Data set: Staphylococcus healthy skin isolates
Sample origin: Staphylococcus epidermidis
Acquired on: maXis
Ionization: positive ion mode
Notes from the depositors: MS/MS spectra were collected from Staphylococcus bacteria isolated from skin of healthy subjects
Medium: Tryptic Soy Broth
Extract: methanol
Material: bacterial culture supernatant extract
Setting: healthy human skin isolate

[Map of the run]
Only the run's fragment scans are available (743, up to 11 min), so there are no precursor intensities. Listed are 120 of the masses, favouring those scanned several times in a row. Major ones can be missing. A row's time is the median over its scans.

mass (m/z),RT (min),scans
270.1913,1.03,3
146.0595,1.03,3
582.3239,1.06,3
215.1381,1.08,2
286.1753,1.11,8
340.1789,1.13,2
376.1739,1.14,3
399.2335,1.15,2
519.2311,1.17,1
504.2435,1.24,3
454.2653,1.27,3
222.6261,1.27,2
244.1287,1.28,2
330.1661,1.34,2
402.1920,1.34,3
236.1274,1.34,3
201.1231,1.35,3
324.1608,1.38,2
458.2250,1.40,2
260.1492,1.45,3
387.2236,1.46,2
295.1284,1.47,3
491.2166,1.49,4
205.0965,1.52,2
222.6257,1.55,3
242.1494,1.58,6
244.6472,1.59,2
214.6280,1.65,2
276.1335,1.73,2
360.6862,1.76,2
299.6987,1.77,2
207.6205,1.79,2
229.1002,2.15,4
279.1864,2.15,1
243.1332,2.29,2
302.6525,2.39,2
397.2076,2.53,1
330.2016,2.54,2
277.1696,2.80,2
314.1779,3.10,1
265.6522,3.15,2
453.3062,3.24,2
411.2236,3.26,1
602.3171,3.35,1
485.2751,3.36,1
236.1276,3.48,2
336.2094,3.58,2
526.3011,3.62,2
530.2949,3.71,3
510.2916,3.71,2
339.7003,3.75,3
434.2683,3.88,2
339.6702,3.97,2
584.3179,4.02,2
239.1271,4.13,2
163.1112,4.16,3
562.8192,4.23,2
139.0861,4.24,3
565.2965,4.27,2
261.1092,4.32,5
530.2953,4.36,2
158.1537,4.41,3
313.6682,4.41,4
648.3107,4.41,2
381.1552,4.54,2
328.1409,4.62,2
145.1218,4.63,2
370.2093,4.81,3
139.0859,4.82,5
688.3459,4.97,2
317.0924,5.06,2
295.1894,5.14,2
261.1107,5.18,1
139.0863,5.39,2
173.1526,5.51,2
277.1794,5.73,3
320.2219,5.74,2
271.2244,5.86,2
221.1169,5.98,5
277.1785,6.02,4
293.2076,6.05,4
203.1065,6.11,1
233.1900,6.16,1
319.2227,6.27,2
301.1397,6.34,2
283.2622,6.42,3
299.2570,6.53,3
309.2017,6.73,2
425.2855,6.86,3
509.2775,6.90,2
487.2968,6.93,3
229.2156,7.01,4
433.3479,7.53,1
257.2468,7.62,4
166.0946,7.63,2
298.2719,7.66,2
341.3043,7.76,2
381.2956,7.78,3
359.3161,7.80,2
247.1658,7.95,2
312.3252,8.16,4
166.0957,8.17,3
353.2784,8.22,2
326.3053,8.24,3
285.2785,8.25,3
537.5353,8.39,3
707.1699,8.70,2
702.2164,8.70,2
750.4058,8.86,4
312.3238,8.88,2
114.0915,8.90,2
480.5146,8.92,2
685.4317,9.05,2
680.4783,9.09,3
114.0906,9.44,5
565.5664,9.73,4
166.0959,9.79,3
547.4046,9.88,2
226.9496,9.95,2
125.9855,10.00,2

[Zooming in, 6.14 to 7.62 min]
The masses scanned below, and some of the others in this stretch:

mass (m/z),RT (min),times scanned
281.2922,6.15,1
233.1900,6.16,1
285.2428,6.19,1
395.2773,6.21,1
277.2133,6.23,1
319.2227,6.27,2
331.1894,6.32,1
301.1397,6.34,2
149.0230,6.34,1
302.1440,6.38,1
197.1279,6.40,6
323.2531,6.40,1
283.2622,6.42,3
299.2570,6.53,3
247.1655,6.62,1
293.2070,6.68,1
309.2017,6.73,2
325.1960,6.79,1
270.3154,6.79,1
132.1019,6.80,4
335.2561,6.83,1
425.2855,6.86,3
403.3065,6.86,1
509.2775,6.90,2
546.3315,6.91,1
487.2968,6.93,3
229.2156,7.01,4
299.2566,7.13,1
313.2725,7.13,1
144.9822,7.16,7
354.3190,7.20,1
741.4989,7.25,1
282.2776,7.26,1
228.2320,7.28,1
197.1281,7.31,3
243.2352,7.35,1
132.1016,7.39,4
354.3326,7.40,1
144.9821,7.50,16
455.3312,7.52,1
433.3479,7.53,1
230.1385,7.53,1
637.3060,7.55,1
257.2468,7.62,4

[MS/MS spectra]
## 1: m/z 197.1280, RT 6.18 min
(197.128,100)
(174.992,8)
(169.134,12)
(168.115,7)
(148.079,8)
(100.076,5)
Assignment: C10H17N2O2+; most likely C10H16N2O2 as [M+H]+. No structure assigned.

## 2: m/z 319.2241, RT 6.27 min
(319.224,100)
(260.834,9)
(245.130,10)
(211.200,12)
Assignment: The ion is C18H32NaO3+. This ion alone may not settle the call.

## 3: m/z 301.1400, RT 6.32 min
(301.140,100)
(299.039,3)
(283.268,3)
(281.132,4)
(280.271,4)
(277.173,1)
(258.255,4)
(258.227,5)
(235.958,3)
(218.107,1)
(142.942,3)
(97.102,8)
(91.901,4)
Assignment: Ion formula probably C16H22NaO4+. This scan alone may not settle the call.

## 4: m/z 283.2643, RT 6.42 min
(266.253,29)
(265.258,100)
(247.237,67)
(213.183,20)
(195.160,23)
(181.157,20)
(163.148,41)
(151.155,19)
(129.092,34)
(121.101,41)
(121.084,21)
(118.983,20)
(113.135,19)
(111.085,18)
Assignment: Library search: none. No formula scored well.

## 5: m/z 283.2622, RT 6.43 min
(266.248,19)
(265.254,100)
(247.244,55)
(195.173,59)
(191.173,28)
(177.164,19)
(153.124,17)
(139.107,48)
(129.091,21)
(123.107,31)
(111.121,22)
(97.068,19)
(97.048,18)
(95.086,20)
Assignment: The ion is C18H35O2+. Much of the strong signal is not assigned to this ion.

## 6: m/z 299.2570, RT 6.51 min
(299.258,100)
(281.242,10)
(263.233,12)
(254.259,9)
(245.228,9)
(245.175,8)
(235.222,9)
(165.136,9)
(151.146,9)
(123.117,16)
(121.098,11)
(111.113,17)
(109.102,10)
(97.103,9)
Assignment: Ion formula probably C18H35O3+.

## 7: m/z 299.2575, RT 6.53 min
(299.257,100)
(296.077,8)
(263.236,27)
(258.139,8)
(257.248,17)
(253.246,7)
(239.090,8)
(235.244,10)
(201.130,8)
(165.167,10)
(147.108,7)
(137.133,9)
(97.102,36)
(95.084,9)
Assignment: C18H35O3+; most likely C18H34O3 as [M+H]+. No structure assigned.

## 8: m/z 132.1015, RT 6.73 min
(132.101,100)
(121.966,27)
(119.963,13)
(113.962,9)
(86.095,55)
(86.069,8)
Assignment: C6H14NO2+; most likely C6H13NO2 as [M+H]+. No structure assigned.

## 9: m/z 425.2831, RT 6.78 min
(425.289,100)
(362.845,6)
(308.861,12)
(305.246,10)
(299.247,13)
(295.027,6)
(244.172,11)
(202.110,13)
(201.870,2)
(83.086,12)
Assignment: Ion formula probably C22H42NaO6+. This ion alone may not settle the call.

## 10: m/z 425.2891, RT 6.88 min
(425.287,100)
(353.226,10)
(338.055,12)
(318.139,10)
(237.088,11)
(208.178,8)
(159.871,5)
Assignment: Ion formula probably C22H42NaO6+. This ion alone may not settle the call.

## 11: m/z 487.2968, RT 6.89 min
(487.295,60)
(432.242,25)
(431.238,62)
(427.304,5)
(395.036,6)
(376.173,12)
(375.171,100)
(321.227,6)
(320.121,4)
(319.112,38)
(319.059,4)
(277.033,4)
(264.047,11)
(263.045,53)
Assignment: Tentatively CC(C)(C)c1cc2c(c(C(C)(C)C)c1)OP(=O)(O)Oc1c(cc(C(C)(C)C)cc1C(C)(C)C)C2 (C29H43O4P, [M+H]+). Class: Organic phosphoric acids and derivatives.
Ranked candidates for C29H43O4P [M+H]+: 0.54 CC(C)(C)c1cc2c(c(C(C)(C)C)c1)OP(=O)(O)Oc1c(cc(C(C)(C)C)cc1C(C)(C)C)C2; 0.03 COP1(=O)Oc2c(cc(C(C)(C)C)cc2C(C)(C)C)-c2cc(C(C)(C)C)cc(C(C)(C)C)c2O1; 0.03 CC(C)(C)c1cc(C(C)(C)C)c2cc1Cc1cc(c(C(C)(C)C)cc1C(C)(C)C)OP(=O)(O)O2; 0.40 not listed
Assigned peaks: 487.295 = precursor; 431.238 = C25H36O4P+ (loss of C4H8); 375.171 = C21H28O4P+ (loss of C8H16); 319.112 = C17H20O4P+ (loss of C12H24); 263.045 = C13H12O4P+

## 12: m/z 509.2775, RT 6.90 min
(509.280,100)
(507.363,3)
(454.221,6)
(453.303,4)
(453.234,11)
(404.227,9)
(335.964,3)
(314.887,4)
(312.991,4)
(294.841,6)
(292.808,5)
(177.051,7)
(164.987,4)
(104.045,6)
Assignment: Comes out with scan 11, and together they fit one molecule, C29H43O4P, as [M+H]+ there and [M+Na]+ here. That would make the ion C29H43NaO4P+.

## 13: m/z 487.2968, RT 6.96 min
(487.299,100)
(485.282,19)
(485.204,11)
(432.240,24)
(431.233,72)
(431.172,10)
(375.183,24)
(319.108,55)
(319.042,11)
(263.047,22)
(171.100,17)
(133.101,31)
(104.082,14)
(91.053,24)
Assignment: Tentatively CC(C)(C)c1cc2c(c(C(C)(C)C)c1)OP(=O)(O)Oc1c(cc(C(C)(C)C)cc1C(C)(C)C)C2 (C29H43O4P, [M+H]+). Class: Organic phosphoric acids and derivatives. This scan alone may not settle the call.
Ranked candidates for C29H43O4P [M+H]+: 0.51 CC(C)(C)c1cc2c(c(C(C)(C)C)c1)OP(=O)(O)Oc1c(cc(C(C)(C)C)cc1C(C)(C)C)C2; 0.03 COP1(=O)Oc2c(cc(C(C)(C)C)cc2C(C)(C)C)-c2cc(C(C)(C)C)cc(C(C)(C)C)c2O1; 0.03 CC(C)(C)c1cc(C(C)(C)C)c2cc1Cc1cc(c(C(C)(C)C)cc1C(C)(C)C)OP(=O)(O)O2; 0.43 not listed
Assigned peaks: 487.299 = precursor; 431.233 = C25H36O4P+ (loss of C4H8); 319.108 = C17H20O4P+ (loss of C12H24); 133.101 = C10H13+; 91.053 = C7H7+

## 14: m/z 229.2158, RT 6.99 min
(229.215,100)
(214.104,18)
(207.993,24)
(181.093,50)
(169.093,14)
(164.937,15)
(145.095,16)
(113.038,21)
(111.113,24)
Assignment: The ion is C14H29O2+. This scan alone may not settle the call.

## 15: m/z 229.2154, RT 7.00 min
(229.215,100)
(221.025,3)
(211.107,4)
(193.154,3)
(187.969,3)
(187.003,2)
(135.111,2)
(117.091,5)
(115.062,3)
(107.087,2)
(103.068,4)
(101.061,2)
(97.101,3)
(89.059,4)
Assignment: Ion formula probably C14H29O2+.

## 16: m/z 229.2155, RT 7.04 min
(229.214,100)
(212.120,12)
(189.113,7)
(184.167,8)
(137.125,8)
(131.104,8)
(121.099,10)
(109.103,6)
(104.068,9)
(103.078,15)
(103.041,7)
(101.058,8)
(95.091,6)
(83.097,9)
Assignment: Ion formula probably C14H29O2+. This scan alone may not settle the call.

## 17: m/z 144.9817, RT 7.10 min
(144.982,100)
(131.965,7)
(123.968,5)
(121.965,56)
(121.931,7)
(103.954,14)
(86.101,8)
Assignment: Likely inorganic or metal-containing ion.

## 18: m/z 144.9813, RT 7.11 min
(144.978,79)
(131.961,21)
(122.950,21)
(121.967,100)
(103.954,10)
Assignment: Likely inorganic or metal-containing ion.

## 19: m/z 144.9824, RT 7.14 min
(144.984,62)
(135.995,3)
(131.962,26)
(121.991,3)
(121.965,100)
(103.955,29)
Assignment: Ion formula probably C5H2N2NaS+. This scan alone may not settle the call. Much of the strong signal is not assigned to this ion.

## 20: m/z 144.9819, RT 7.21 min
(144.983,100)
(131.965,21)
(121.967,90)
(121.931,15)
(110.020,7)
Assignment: Ion formula probably C5H2N2NaS+. This scan alone may not settle the call. Much of the strong signal is not assigned to this ion.

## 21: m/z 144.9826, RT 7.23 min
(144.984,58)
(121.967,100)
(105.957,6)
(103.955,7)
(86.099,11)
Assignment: Ion formula probably C5H2N2NaS+. This scan alone may not settle the call. Much of the strong signal is not assigned to this ion.

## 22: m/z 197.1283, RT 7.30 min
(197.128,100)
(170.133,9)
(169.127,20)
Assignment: Ion formula probably C10H17N2O2+. This scan alone may not settle the call.

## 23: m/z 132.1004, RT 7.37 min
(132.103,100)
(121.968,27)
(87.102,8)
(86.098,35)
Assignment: The ion is C6H14NO2+. This scan alone may not settle the call.

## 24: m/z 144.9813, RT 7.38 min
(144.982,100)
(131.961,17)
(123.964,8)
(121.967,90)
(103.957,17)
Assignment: Likely inorganic or metal-containing ion.

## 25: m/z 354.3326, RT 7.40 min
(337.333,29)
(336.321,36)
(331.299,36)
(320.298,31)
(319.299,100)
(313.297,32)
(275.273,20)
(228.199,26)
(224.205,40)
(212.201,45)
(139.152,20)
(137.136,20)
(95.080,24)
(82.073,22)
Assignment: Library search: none. No formula scored well. Losses from the precursor: H2O to 336.321, H2O + NH3 to 319.299.

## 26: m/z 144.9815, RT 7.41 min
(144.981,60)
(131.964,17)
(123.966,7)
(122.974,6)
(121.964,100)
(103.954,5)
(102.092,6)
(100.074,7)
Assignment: Likely inorganic or metal-containing ion.

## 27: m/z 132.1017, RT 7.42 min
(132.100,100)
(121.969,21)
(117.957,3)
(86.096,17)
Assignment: C6H14NO2+; most likely C6H13NO2 as [M+H]+. No structure assigned.

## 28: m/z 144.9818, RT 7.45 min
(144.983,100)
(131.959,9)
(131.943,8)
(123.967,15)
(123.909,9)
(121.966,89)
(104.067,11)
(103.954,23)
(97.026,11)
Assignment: Likely inorganic or metal-containing ion.

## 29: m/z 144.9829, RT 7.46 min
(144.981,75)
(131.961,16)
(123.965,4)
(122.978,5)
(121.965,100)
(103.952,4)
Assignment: Ion formula probably C5H2N2NaS+. This scan alone may not settle the call. Much of the strong signal is not assigned to this ion.

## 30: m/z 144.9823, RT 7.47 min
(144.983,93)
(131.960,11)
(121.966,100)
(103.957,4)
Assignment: Ion formula probably C5H2N2NaS+. This scan alone may not settle the call. Much of the strong signal is not assigned to this ion.

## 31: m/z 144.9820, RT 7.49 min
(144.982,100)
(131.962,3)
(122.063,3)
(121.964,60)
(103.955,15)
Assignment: Ion formula probably C5H2N2NaS+. This scan alone may not settle the call.

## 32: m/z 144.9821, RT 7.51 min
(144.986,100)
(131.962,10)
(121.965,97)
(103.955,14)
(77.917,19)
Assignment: Reads as chromium adduct ion (CrC2H7NO3+).

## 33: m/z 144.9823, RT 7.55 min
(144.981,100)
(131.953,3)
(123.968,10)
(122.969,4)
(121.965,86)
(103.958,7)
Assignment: Ion formula probably C5H2N2NaS+. This scan alone may not settle the call.

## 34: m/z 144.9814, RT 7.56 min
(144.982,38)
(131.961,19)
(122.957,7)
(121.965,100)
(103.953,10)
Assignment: Likely inorganic or metal-containing ion.

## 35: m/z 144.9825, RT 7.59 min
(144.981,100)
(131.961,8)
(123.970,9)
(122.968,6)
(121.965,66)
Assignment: Ion formula probably C5H2N2NaS+. This scan alone may not settle the call.

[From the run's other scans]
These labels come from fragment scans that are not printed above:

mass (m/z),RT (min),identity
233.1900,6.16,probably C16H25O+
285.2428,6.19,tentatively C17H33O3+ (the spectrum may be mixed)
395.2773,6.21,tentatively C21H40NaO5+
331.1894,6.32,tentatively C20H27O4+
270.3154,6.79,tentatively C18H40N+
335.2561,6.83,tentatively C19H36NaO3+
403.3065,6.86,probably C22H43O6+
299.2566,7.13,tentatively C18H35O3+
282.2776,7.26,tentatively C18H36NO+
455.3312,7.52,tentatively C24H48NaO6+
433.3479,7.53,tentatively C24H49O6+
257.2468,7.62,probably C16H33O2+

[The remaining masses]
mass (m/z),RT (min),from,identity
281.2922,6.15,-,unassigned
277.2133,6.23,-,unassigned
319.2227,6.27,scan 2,probably C18H32NaO3+
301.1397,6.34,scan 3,tentatively C16H22NaO4+
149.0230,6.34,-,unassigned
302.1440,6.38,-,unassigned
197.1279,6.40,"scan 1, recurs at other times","probably C10H16N2O2 [M+H]+ (perhaps background, or a peak's tail)"
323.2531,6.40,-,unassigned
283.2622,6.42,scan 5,probably C18H35O2+ (the spectrum may be mixed)
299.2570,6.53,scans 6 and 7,probably C18H34O3 [M+H]+
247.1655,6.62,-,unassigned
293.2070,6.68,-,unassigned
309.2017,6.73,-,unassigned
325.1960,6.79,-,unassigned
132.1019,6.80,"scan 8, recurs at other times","probably C6H13NO2 [M+H]+ (perhaps background, or a peak's tail)"
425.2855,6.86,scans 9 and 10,tentatively C22H42NaO6+
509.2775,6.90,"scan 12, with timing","probably [M+Na]+ of the molecule that gives 487.2968 (C29H43O4P), usually a lab contaminant"
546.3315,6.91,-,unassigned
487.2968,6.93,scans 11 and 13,"tentatively CC(C)(C)c1cc2c(c(C(C)(C)C)c1)OP(=O)(O)Oc1c(cc(C(C)(C)C)cc1C(C)(C)C)C2, C29H43O4P [M+H]+, usually a lab contaminant"
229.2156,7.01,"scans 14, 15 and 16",probably C14H29O2+
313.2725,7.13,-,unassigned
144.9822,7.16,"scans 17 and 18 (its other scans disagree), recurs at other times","probably an inorganic or metal-containing ion (perhaps background, or a peak's tail)"
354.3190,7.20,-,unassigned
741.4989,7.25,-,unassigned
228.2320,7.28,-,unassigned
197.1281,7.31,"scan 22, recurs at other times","tentatively C10H17N2O2+ (perhaps background, or a peak's tail)"
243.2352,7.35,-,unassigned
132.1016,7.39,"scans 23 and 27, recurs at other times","probably C6H13NO2 [M+H]+ (perhaps background, or a peak's tail)"
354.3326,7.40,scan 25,unassigned
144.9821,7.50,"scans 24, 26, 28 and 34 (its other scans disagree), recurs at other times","probably an inorganic or metal-containing ion (perhaps background, or a peak's tail)"
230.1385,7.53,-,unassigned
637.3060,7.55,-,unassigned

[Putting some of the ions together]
- At 6.93 min, 2 masses probably come from one molecule, tentatively CC(C)(C)c1cc2c(c(C(C)(C)C)c1)OP(=O)(O)Oc1c(cc(C(C)(C)C)cc1C(C)(C)C)C2 (C29H43O4P), usually a lab contaminant: 487.2968 [M+H]+ and 509.2775 [M+Na]+.